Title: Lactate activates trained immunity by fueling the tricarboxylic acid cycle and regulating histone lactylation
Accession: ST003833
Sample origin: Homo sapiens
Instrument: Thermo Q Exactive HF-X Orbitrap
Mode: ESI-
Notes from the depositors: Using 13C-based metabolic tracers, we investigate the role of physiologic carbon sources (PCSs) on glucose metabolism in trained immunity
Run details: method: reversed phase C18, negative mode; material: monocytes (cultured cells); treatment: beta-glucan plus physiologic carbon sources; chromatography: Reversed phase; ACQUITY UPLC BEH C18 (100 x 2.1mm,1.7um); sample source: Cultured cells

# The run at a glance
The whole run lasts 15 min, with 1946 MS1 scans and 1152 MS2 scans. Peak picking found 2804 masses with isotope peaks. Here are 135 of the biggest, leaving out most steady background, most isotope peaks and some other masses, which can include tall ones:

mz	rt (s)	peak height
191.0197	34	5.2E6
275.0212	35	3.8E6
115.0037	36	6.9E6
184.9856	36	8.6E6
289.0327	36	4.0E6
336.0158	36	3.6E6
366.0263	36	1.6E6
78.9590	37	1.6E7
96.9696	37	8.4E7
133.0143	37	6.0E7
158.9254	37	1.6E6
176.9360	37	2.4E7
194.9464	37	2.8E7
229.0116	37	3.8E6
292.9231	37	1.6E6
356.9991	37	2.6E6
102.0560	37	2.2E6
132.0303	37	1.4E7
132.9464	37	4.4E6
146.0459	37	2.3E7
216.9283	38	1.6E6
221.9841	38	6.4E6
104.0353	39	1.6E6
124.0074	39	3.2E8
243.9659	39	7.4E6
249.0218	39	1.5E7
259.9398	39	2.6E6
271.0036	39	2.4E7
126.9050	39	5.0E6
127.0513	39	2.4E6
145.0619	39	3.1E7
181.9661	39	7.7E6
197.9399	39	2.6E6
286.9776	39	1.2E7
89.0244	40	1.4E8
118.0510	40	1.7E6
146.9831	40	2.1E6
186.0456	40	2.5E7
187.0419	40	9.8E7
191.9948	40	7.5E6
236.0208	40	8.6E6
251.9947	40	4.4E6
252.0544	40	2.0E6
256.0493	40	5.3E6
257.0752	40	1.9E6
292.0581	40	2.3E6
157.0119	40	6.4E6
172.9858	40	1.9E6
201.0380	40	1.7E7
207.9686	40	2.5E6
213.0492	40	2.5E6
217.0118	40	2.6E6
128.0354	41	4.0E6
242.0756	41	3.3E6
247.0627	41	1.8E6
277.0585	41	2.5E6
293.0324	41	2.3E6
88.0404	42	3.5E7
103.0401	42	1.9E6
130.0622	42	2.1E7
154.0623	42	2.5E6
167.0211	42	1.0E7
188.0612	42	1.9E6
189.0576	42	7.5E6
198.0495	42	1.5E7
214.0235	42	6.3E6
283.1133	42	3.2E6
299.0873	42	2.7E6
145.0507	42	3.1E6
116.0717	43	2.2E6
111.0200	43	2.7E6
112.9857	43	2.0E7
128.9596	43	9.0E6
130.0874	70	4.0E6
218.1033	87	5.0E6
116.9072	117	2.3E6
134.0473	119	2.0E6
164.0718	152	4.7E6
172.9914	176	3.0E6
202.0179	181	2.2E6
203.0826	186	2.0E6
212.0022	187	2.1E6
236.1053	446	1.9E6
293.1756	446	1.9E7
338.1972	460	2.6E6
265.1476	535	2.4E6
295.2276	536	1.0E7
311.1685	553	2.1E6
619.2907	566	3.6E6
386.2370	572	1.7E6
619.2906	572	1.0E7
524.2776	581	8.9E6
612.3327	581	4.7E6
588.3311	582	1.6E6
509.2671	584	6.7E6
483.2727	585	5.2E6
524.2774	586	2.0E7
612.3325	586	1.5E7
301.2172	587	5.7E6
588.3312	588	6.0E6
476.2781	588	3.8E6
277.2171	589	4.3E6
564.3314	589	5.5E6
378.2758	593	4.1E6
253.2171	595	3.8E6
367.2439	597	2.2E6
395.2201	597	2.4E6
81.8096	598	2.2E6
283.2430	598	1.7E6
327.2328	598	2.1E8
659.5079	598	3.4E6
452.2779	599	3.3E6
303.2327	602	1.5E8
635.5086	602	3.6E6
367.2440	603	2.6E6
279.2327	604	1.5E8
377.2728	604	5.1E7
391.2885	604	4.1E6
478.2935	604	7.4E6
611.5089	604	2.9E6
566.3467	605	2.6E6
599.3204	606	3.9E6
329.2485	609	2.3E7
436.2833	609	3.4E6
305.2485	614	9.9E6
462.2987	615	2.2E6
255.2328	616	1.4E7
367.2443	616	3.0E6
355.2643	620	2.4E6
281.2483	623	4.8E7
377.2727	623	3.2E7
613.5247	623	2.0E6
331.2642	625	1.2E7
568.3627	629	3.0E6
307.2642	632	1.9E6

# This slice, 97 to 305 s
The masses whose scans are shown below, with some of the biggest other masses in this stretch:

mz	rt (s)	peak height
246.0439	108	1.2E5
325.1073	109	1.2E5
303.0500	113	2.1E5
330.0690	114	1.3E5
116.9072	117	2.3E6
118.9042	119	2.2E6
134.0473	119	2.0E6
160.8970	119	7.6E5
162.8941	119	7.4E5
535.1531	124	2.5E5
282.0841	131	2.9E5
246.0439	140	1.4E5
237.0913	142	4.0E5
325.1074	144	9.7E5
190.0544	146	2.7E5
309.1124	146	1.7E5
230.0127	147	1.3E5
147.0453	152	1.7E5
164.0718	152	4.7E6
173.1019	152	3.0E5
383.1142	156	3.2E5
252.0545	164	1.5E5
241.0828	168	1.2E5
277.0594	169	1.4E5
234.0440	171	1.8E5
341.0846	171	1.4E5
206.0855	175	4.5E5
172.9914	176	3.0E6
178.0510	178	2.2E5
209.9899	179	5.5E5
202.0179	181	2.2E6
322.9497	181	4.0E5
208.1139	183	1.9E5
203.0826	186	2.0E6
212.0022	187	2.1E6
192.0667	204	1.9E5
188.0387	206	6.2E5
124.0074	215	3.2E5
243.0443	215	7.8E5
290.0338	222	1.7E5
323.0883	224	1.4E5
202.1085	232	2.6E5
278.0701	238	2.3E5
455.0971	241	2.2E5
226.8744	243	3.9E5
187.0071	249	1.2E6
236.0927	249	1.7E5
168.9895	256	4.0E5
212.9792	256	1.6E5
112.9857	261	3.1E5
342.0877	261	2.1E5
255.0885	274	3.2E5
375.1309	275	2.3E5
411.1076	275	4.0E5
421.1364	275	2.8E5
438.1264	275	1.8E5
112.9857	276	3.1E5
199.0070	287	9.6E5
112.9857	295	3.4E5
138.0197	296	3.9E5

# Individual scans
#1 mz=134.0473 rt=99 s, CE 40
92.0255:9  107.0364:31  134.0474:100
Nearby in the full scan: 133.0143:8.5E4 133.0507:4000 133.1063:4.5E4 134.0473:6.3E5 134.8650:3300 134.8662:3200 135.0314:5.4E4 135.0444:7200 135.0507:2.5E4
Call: Likely Adenine, Nc1nc[nH]c2ncnc1-2 (C5H5N5, [M-H]-).
Possible structures for C5H5N5 [M-H]- (probability): 0.81 Adenine, Nc1nc[nH]c2ncnc1-2; 0.07 1H-Pyrazolo[3,4-d]pyrimidin-4-amine, Nc1ncnc2[nH]ncc12; 0.12 not listed
Peak formulas, by exact mass: 92.0255 C4H2N3- loss of CH2N2; 107.0364 C4H3N4- loss of HCN

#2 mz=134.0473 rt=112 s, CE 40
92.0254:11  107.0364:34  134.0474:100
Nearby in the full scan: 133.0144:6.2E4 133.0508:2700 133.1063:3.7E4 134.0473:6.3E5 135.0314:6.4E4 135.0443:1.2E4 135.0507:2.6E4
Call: Likely Adenine, Nc1nc[nH]c2ncnc1-2 (C5H5N5, [M-H]-).
Possible structures for C5H5N5 [M-H]- (probability): 0.86 Adenine, Nc1nc[nH]c2ncnc1-2; 0.05 1H-Pyrazolo[3,4-d]pyrimidin-4-amine, Nc1ncnc2[nH]ncc12; 0.09 not listed
Peak formulas, by exact mass: 92.0254 C4H2N3- loss of CH2N2; 107.0364 C4H3N4- loss of HCN; 134.0474 C5H4N5- precursor

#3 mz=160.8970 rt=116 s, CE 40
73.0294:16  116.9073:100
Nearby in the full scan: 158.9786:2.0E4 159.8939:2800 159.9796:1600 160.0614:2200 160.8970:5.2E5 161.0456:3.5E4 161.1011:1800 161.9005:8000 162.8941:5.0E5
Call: Likely Trichloroacetic acid, O=C(O)C(Cl)(Cl)Cl (C2HCl3O2, [M-H]-). Likely class: Carboxylic acids and derivatives.
Possible structures for C2HCl3O2 [M-H]- (probability): 0.79 Trichloroacetic acid, O=C(O)C(Cl)(Cl)Cl; 0.21 not listed
Peak formulas, by exact mass: 116.9073 CCl3- loss of CO2

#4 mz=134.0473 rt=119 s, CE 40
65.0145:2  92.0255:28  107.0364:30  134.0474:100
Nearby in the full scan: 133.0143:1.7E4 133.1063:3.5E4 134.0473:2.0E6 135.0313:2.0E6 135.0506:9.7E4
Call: C5H5N5, seen as [M-H]-; assigned to Adenine, Nc1nc[nH]c2ncnc1-2.
Possible structures for C5H5N5 [M-H]- (probability): 0.95 Adenine, Nc1nc[nH]c2ncnc1-2; 0.05 not listed
Peak formulas, by exact mass: 65.0145 C3HN2- loss of C2H3N3; 92.0255 C4H2N3- loss of CH2N2; 107.0364 C4H3N4- loss of HCN; 134.0474 C5H4N5- precursor

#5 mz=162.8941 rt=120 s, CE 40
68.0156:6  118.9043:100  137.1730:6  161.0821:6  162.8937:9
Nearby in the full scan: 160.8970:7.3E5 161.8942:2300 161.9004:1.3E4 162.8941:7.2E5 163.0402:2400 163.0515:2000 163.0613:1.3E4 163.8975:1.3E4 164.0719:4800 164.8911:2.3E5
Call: Tentative composition C2Cl3O2-. The selected precursor is its M+2 isotope peak.

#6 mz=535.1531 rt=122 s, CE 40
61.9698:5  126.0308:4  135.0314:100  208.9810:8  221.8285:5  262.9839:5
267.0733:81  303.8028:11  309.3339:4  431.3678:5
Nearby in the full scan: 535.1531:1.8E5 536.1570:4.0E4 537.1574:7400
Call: Composition C20H23N8O10-; not identified further.
Peak formulas, by exact mass: 126.0308 C4H4N3O2-; 135.0314 C5H3N4O-

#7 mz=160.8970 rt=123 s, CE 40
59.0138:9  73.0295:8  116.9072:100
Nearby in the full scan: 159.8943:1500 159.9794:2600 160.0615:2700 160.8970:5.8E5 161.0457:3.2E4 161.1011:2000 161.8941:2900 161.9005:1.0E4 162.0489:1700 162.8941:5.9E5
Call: Likely Trichloroacetic acid, O=C(O)C(Cl)(Cl)Cl (C2HCl3O2, [M-H]-). Likely class: Carboxylic acids and derivatives.
Possible structures for C2HCl3O2 [M-H]- (probability): 0.79 Trichloroacetic acid, O=C(O)C(Cl)(Cl)Cl; 0.21 not listed
Peak formulas, by exact mass: 116.9072 CCl3- loss of CO2

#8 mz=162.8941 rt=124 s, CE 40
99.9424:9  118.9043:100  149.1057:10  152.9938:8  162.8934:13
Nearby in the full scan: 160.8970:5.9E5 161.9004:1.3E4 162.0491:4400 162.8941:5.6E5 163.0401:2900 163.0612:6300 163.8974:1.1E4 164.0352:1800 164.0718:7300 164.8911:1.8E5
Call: Tentative composition C2Cl3O2-. The selected precursor is its M+2 isotope peak.

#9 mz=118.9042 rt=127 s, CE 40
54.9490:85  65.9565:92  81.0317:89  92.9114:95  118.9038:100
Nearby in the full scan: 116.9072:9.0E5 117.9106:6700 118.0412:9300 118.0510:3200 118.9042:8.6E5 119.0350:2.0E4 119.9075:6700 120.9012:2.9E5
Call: Reads as inorganic or metal-containing ion.

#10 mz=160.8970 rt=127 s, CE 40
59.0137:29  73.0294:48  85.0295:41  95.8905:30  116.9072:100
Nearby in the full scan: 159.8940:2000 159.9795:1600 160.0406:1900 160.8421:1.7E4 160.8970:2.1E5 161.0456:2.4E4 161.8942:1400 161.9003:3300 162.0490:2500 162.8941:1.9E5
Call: Likely Trichloroacetic acid, O=C(O)C(Cl)(Cl)Cl (C2HCl3O2, [M-H]-).

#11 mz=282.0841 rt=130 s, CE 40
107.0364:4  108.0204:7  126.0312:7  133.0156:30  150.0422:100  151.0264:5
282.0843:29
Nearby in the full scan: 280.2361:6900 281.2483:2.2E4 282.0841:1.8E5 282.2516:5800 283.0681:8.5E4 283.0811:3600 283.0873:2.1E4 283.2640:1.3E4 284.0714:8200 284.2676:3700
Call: Guanosine, C10H13N5O5, [M-H]-, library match (level 2). SMILES Nc1nc(=O)c2ncn(C3OC(CO)C(O)C3O)c2[nH]1 Stereochemistry is not determined. (Purine nucleosides).
Peak formulas, by exact mass: 107.0364 C4H3N4- loss of C6H9NO5; 108.0204 C4H2N3O- loss of C6H10N2O4; 126.0312 C4H4N3O2- loss of C6H8N2O3; 150.0422 C5H4N5O- (piece *n1cnc2c(=O)nc(N)[nH]c21); 282.0843 C10H12N5O5- precursor

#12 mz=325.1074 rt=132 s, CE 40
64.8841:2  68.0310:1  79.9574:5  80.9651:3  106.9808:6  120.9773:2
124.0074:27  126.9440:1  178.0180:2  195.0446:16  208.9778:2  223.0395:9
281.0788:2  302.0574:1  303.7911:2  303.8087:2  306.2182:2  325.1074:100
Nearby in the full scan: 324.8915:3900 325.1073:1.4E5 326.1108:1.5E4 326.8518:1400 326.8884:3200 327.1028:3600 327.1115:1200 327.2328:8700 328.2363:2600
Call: Likely CC(C)(CO)C(O)C(=O)NCCC(=O)NCCS(=O)(=O)O (C11H22N2O7S, [M-H]-). Likely class: Carboxylic acids and derivatives.
Possible structures for C11H22N2O7S [M-H]- (probability): 0.74 CC(C)(CO)C(O)C(=O)NCCC(=O)NCCS(=O)(=O)O; 0.26 not listed
Peak formulas, by exact mass: 80.9651 HO3S-; 106.9808 C2H3O3S-; 124.0074 C2H6NO3S- taurine; 178.0180 C5H8NO4S- (piece *CCC(=O)NCCS(=O)(=O)O); 195.0446 C5H11N2O4S- (piece *NCCC(=O)NCCS(=O)(=O)O); 223.0395 C6H11N2O5S- (piece *C(=O)NCCC(=O)NCCS(=O)(=O)O); 325.1074 C11H21N2O7S- precursor

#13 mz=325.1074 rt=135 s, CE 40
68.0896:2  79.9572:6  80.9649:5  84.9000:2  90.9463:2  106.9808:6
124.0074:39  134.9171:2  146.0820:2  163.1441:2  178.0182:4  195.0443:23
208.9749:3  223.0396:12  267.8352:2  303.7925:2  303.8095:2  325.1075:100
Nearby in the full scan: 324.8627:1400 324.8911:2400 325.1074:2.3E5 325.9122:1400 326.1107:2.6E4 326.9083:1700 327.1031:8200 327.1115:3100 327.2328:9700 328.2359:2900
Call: Likely CC(C)(CO)C(O)C(=O)NCCC(=O)NCCS(=O)(=O)O (C11H22N2O7S, [M-H]-). Likely class: Carboxylic acids and derivatives.
Possible structures for C11H22N2O7S [M-H]- (probability): 0.74 CC(C)(CO)C(O)C(=O)NCCC(=O)NCCS(=O)(=O)O; 0.26 not listed
Peak formulas, by exact mass: 80.9649 HO3S-; 106.9808 C2H3O3S-; 124.0074 C2H6NO3S- taurine; 146.0820 C6H12NO3- (piece *NC(=O)C(O)C(C)(C)CO); 178.0182 C5H8NO4S- (piece *CCC(=O)NCCS(=O)(=O)O); 195.0443 C5H11N2O4S- (piece *NCCC(=O)NCCS(=O)(=O)O); 223.0396 C6H11N2O5S- (piece *C(=O)NCCC(=O)NCCS(=O)(=O)O); 325.1075 C11H21N2O7S- precursor

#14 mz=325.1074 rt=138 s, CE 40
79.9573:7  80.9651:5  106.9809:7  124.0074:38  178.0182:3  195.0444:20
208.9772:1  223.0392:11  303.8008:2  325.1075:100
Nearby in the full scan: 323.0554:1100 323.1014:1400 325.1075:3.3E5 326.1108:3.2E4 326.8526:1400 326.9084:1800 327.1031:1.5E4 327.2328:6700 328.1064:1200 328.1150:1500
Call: Likely CC(C)(CO)C(O)C(=O)NCCC(=O)NCCS(=O)(=O)O (C11H22N2O7S, [M-H]-). Likely class: Carboxylic acids and derivatives.
Possible structures for C11H22N2O7S [M-H]- (probability): 0.75 CC(C)(CO)C(O)C(=O)NCCC(=O)NCCS(=O)(=O)O; 0.25 not listed
Peak formulas, by exact mass: 80.9651 HO3S-; 106.9809 C2H3O3S-; 124.0074 C2H6NO3S- taurine; 178.0182 C5H8NO4S- (piece *CCC(=O)NCCS(=O)(=O)O); 195.0444 C5H11N2O4S- (piece *NCCC(=O)NCCS(=O)(=O)O); 223.0392 C6H11N2O5S- (piece *C(=O)NCCC(=O)NCCS(=O)(=O)O); 325.1075 C11H21N2O7S- precursor

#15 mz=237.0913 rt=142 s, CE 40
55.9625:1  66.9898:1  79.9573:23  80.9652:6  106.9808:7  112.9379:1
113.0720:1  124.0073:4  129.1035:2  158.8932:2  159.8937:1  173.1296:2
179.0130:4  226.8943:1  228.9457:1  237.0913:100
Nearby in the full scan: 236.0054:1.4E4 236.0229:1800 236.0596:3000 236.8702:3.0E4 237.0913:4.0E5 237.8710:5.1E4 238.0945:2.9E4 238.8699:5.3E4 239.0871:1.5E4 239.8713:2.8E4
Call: Ion C8H17N2O4S-, likely [M-H]- of C8H18N2O4S; structure open. Likely class: Carboxylic acids and derivatives.
Peak formulas, by exact mass: 80.9652 HO3S- loss of C8H16N2O; 106.9808 C2H3O3S- loss of C6H14N2O; 124.0073 C2H6NO3S- loss of C6H11NO; 129.1035 C6H13N2O- loss of C2H4O3S; 173.1296 C8H17N2O2- loss of O2S; 179.0130 C4H7N2O4S- loss of C4H10; 237.0913 C8H17N2O4S- precursor

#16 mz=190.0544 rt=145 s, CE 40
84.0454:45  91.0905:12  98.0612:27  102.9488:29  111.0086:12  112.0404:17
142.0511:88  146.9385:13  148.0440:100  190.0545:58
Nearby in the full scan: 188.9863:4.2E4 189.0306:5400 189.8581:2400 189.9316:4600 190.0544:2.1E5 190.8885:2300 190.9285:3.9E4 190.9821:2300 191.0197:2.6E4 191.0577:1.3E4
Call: C7H13NO3S, seen as [M-H]-. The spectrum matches N-acetyl-dl-methionine, C(=O)(O)C(CCSC)NC(C)=O (MSI level 2).
Peak formulas, by exact mass: 84.0454 C4H6NO- loss of C3H6O2S; 98.0612 C5H8NO- loss of C2H4O2S; 112.0404 C5H6NO2- loss of C2H6OS; 142.0511 C6H8NO3- loss of CH4S; 148.0440 C5H10NO2S- loss of C2H2O; 190.0545 C7H12NO3S- precursor

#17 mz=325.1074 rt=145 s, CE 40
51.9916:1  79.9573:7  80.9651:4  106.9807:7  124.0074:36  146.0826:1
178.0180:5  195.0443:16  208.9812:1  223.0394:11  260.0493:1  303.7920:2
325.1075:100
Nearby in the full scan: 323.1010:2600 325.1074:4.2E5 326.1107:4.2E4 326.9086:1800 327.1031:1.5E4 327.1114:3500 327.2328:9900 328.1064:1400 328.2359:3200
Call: Likely CC(C)(CO)C(O)C(=O)NCCC(=O)NCCS(=O)(=O)O (C11H22N2O7S, [M-H]-). Likely class: Carboxylic acids and derivatives.
Possible structures for C11H22N2O7S [M-H]- (probability): 0.75 CC(C)(CO)C(O)C(=O)NCCC(=O)NCCS(=O)(=O)O; 0.25 not listed
Peak formulas, by exact mass: 80.9651 HO3S-; 106.9807 C2H3O3S-; 124.0074 C2H6NO3S- taurine; 178.0180 C5H8NO4S- (piece *CCC(=O)NCCS(=O)(=O)O); 195.0443 C5H11N2O4S- (piece *NCCC(=O)NCCS(=O)(=O)O); 223.0394 C6H11N2O5S- (piece *C(=O)NCCC(=O)NCCS(=O)(=O)O); 325.1075 C11H21N2O7S- precursor

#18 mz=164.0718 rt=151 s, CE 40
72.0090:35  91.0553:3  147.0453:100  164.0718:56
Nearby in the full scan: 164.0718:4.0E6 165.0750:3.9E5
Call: C9H11NO2, seen as [M-H]-; assigned to Phenylalanine, NC(Cc1ccccc1)C(=O)O. Likely class: Carboxylic acids and derivatives.
Possible structures for C9H11NO2 [M-H]- (probability): 0.97 Phenylalanine, NC(Cc1ccccc1)C(=O)O; 0.03 not listed
Peak formulas, by exact mass: 72.0090 C2H2NO2- loss of C7H8; 147.0453 C9H7O2- loss of NH3; 164.0718 C9H10NO2- precursor

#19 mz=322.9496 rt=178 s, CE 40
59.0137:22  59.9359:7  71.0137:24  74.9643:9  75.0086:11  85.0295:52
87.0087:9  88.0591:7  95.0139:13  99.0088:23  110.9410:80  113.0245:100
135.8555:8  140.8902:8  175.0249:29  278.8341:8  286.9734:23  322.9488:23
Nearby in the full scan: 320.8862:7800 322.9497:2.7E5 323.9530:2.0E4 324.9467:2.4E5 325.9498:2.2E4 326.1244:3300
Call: Tentatively Urochloralic acid, O=C(O)C1OC(OCC(Cl)(Cl)Cl)C(O)C(O)C1O or a related isomer (C8H11Cl3O7, [M-H]-).
Possible structures for C8H11Cl3O7 [M-H]- (probability): 0.33 Urochloralic acid, O=C(O)C1OC(OCC(Cl)(Cl)Cl)C(O)C(O)C1O; 0.12 O=C(O)C1OC(OC(Cl)(Cl)CCl)C(O)C(O)C1O; 0.05 O=C(O)C1OC(OC(Cl)C(Cl)Cl)C(O)C(O)C1O (in silico); 0.50 not listed
Peak formulas, by exact mass: 59.0137 C2H3O2-; 71.0137 C3H3O2-; 74.9643 C2ClO-; 75.0086 C2H3O3-; 85.0295 C4H5O2-; 87.0087 C3H3O3-; 95.0139 C5H3O2-; 99.0088 C4H3O3-; 110.9410 C2HCl2O-; 113.0245 C5H5O3-; 175.0249 C6H7O6- loss of C2H3Cl3O; 286.9734 C8H9Cl2O7- loss of HCl; 322.9488 C8H10Cl3O7- precursor

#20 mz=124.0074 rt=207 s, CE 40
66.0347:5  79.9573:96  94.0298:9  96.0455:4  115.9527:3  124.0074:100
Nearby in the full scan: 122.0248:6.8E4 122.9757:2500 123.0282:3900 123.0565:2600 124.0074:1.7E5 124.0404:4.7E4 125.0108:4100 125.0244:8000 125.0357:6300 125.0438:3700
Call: Tentatively Taurine, NCCS(=O)(=O)O (C2H7NO3S, [M-H]-). Likely class: Organic sulfonic acids and derivatives.
Possible structures for C2H7NO3S [M-H]- (probability): 0.69 Taurine, NCCS(=O)(=O)O; 0.31 not listed

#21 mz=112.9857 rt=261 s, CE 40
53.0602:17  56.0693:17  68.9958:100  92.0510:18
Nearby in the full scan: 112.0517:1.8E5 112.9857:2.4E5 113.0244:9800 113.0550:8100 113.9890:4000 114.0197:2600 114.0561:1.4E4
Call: Tentatively Trifluoroacetic acid, O=C(O)C(F)(F)F (C2HF3O2, [M-H]-). Likely class: Carboxylic acids and derivatives.
Possible structures for C2HF3O2 [M-H]- (probability): 0.53 Trifluoroacetic acid, O=C(O)C(F)(F)F; 0.10 2,2-difluoro-2-hydroxyacetyl fluoride, O=C(F)C(O)(F)F; 0.05 3,3,4-trifluorodioxetane, FC1OOC1(F)F; 0.32 not listed
Peak formulas, by exact mass: 68.9958 CF3- loss of CO2

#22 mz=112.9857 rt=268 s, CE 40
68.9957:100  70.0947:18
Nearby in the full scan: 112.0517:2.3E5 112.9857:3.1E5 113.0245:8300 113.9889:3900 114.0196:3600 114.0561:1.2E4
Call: Likely Trifluoroacetic acid, O=C(O)C(F)(F)F (C2HF3O2, [M-H]-). A better scan would help confirm this.
Possible structures for C2HF3O2 [M-H]- (probability): 0.73 Trifluoroacetic acid, O=C(O)C(F)(F)F; 0.27 not listed
Peak formulas, by exact mass: 68.9957 CF3- loss of CO2

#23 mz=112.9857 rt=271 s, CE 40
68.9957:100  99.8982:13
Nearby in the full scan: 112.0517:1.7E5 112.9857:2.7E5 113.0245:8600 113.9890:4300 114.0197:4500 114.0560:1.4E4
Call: Tentatively Trifluoroacetic acid, O=C(O)C(F)(F)F (C2HF3O2, [M-H]-). A better scan would help confirm this.
Possible structures for C2HF3O2 [M-H]- (probability): 0.54 Trifluoroacetic acid, O=C(O)C(F)(F)F; 0.07 2,2-difluoro-2-hydroxyacetyl fluoride, O=C(F)C(O)(F)F; 0.03 3,3,4-trifluorodioxetane, FC1OOC1(F)F; 0.36 not listed
Peak formulas, by exact mass: 68.9957 CF3- loss of CO2

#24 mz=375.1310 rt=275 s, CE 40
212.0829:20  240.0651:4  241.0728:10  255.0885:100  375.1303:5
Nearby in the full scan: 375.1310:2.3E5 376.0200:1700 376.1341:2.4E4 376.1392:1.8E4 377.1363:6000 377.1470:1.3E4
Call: C17H20N4O6, seen as [M-H]-. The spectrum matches Riboflavin, Cc1cc2nc3c(=O)[nH]c(=O)nc-3n(CC(O)C(O)C(O)CO)c2cc1C (MSI level 2).
Peak formulas, by exact mass: 212.0829 C12H10N3O- loss of C5H9NO5; 375.1303 C17H19N4O6- precursor

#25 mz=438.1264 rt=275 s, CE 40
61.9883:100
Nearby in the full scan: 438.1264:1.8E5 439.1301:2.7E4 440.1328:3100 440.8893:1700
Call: Elutes with scan 24, and together they fit one molecule, C17H20N4O6, as [M-H]- there and [M+NO3]- here. Going by this scan only: No annotation.

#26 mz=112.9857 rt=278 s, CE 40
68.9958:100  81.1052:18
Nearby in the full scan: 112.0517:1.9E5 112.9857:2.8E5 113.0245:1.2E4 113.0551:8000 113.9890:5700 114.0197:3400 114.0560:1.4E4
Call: Ion C2F3O2-, likely [M-H]- of C2HF3O2; structure open. A better scan would help confirm this.
Possible structures for C2HF3O2 [M-H]- (probability): 0.43 Trifluoroacetic acid, O=C(O)C(F)(F)F; 0.05 2,2-difluoro-2-hydroxyacetyl fluoride, O=C(F)C(O)(F)F; 0.03 3,3,4-trifluorodioxetane, FC1OOC1(F)F; 0.49 not listed
Peak formulas, by exact mass: 68.9958 CF3- loss of CO2

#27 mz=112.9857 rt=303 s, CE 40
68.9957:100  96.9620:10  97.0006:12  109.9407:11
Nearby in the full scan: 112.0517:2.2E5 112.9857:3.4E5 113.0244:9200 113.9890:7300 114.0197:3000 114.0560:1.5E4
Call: Tentatively Trifluoroacetic acid, O=C(O)C(F)(F)F (C2HF3O2, [M-H]-). Likely class: Carboxylic acids and derivatives.
Possible structures for C2HF3O2 [M-H]- (probability): 0.53 Trifluoroacetic acid, O=C(O)C(F)(F)F; 0.12 2,2-difluoro-2-hydroxyacetyl fluoride, O=C(F)C(O)(F)F; 0.05 3,3,4-trifluorodioxetane, FC1OOC1(F)F; 0.30 not listed
Peak formulas, by exact mass: 68.9957 CF3- loss of CO2

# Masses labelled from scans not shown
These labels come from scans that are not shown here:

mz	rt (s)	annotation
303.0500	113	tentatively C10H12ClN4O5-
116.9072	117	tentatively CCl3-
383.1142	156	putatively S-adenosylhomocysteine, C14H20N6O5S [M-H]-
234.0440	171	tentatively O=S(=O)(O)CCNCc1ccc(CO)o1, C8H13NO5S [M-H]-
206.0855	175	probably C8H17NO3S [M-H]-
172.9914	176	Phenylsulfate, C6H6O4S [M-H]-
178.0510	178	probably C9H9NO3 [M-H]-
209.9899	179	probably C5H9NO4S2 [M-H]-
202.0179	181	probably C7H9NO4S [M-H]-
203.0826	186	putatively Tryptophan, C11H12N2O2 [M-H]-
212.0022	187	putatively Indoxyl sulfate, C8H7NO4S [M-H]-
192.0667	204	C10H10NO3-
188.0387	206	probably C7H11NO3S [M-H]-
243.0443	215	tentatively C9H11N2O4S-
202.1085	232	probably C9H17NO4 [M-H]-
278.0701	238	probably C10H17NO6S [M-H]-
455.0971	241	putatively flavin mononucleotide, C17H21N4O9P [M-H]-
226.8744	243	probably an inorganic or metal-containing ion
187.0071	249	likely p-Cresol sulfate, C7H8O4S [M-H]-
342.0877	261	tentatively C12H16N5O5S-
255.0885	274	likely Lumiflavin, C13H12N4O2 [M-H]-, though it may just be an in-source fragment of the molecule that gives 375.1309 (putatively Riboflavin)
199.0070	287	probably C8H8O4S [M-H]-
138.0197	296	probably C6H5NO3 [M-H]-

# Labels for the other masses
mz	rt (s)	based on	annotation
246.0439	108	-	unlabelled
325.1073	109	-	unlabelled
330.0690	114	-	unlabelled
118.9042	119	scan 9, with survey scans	probably an isotope peak of 116.9072
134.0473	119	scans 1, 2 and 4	likely Adenine, C5H5N5 [M-H]-
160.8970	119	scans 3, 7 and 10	likely Trichloroacetic acid, C2HCl3O2 [M-H]-
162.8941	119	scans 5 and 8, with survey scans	probably an isotope peak of 160.8970
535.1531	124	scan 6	C20H23N8O10-
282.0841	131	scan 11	putatively Guanosine, C10H13N5O5 [M-H]-
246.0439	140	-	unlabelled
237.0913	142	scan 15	probably C8H18N2O4S [M-H]-
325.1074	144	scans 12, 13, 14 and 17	likely CC(C)(CO)C(O)C(=O)NCCC(=O)NCCS(=O)(=O)O, C11H22N2O7S [M-H]-
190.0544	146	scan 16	putatively N-acetyl-dl-methionine, C7H13NO3S [M-H]-
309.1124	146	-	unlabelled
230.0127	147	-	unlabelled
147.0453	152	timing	probably an in-source fragment of the molecule that gives 164.0718 (Phenylalanine)
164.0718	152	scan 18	Phenylalanine, C9H11NO2 [M-H]-
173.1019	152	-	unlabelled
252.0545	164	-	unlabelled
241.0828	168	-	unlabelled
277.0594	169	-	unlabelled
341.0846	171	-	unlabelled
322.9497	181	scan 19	tentatively Urochloralic acid or an isomer, C8H11Cl3O7 [M-H]-
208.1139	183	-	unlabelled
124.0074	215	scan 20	tentatively Taurine, C2H7NO3S [M-H]-
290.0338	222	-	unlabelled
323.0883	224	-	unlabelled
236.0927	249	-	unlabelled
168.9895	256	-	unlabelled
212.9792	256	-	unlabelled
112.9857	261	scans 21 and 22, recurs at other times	likely Trifluoroacetic acid, C2HF3O2 [M-H]-, usually a lab contaminant (perhaps background, or a peak's tail)
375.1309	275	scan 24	putatively Riboflavin, C17H20N4O6 [M-H]-
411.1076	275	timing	probably [M+Cl]- of the molecule that gives 375.1309 (putatively Riboflavin)
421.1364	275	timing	probably [M+HCOO]- of the molecule that gives 375.1309 (putatively Riboflavin)
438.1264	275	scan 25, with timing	probably [M+NO3]- of the molecule that gives 375.1309 (putatively Riboflavin)
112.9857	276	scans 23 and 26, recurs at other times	tentatively Trifluoroacetic acid, C2HF3O2 [M-H]-, usually a lab contaminant (perhaps background, or a peak's tail)
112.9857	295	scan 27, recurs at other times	tentatively Trifluoroacetic acid, C2HF3O2 [M-H]-, usually a lab contaminant (perhaps background, or a peak's tail)

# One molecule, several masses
- At 152 s, 2 masses probably come from one molecule, Phenylalanine (C9H11NO2): 164.0718 [M-H]- and 147.0453 fragment.
- At 275 s, 4 masses probably come from one molecule, putatively Riboflavin (C17H20N4O6): 375.1309 [M-H]-, 421.1364 [M+HCOO]-, 411.1076 [M+Cl]- and 438.1264 [M+NO3]-.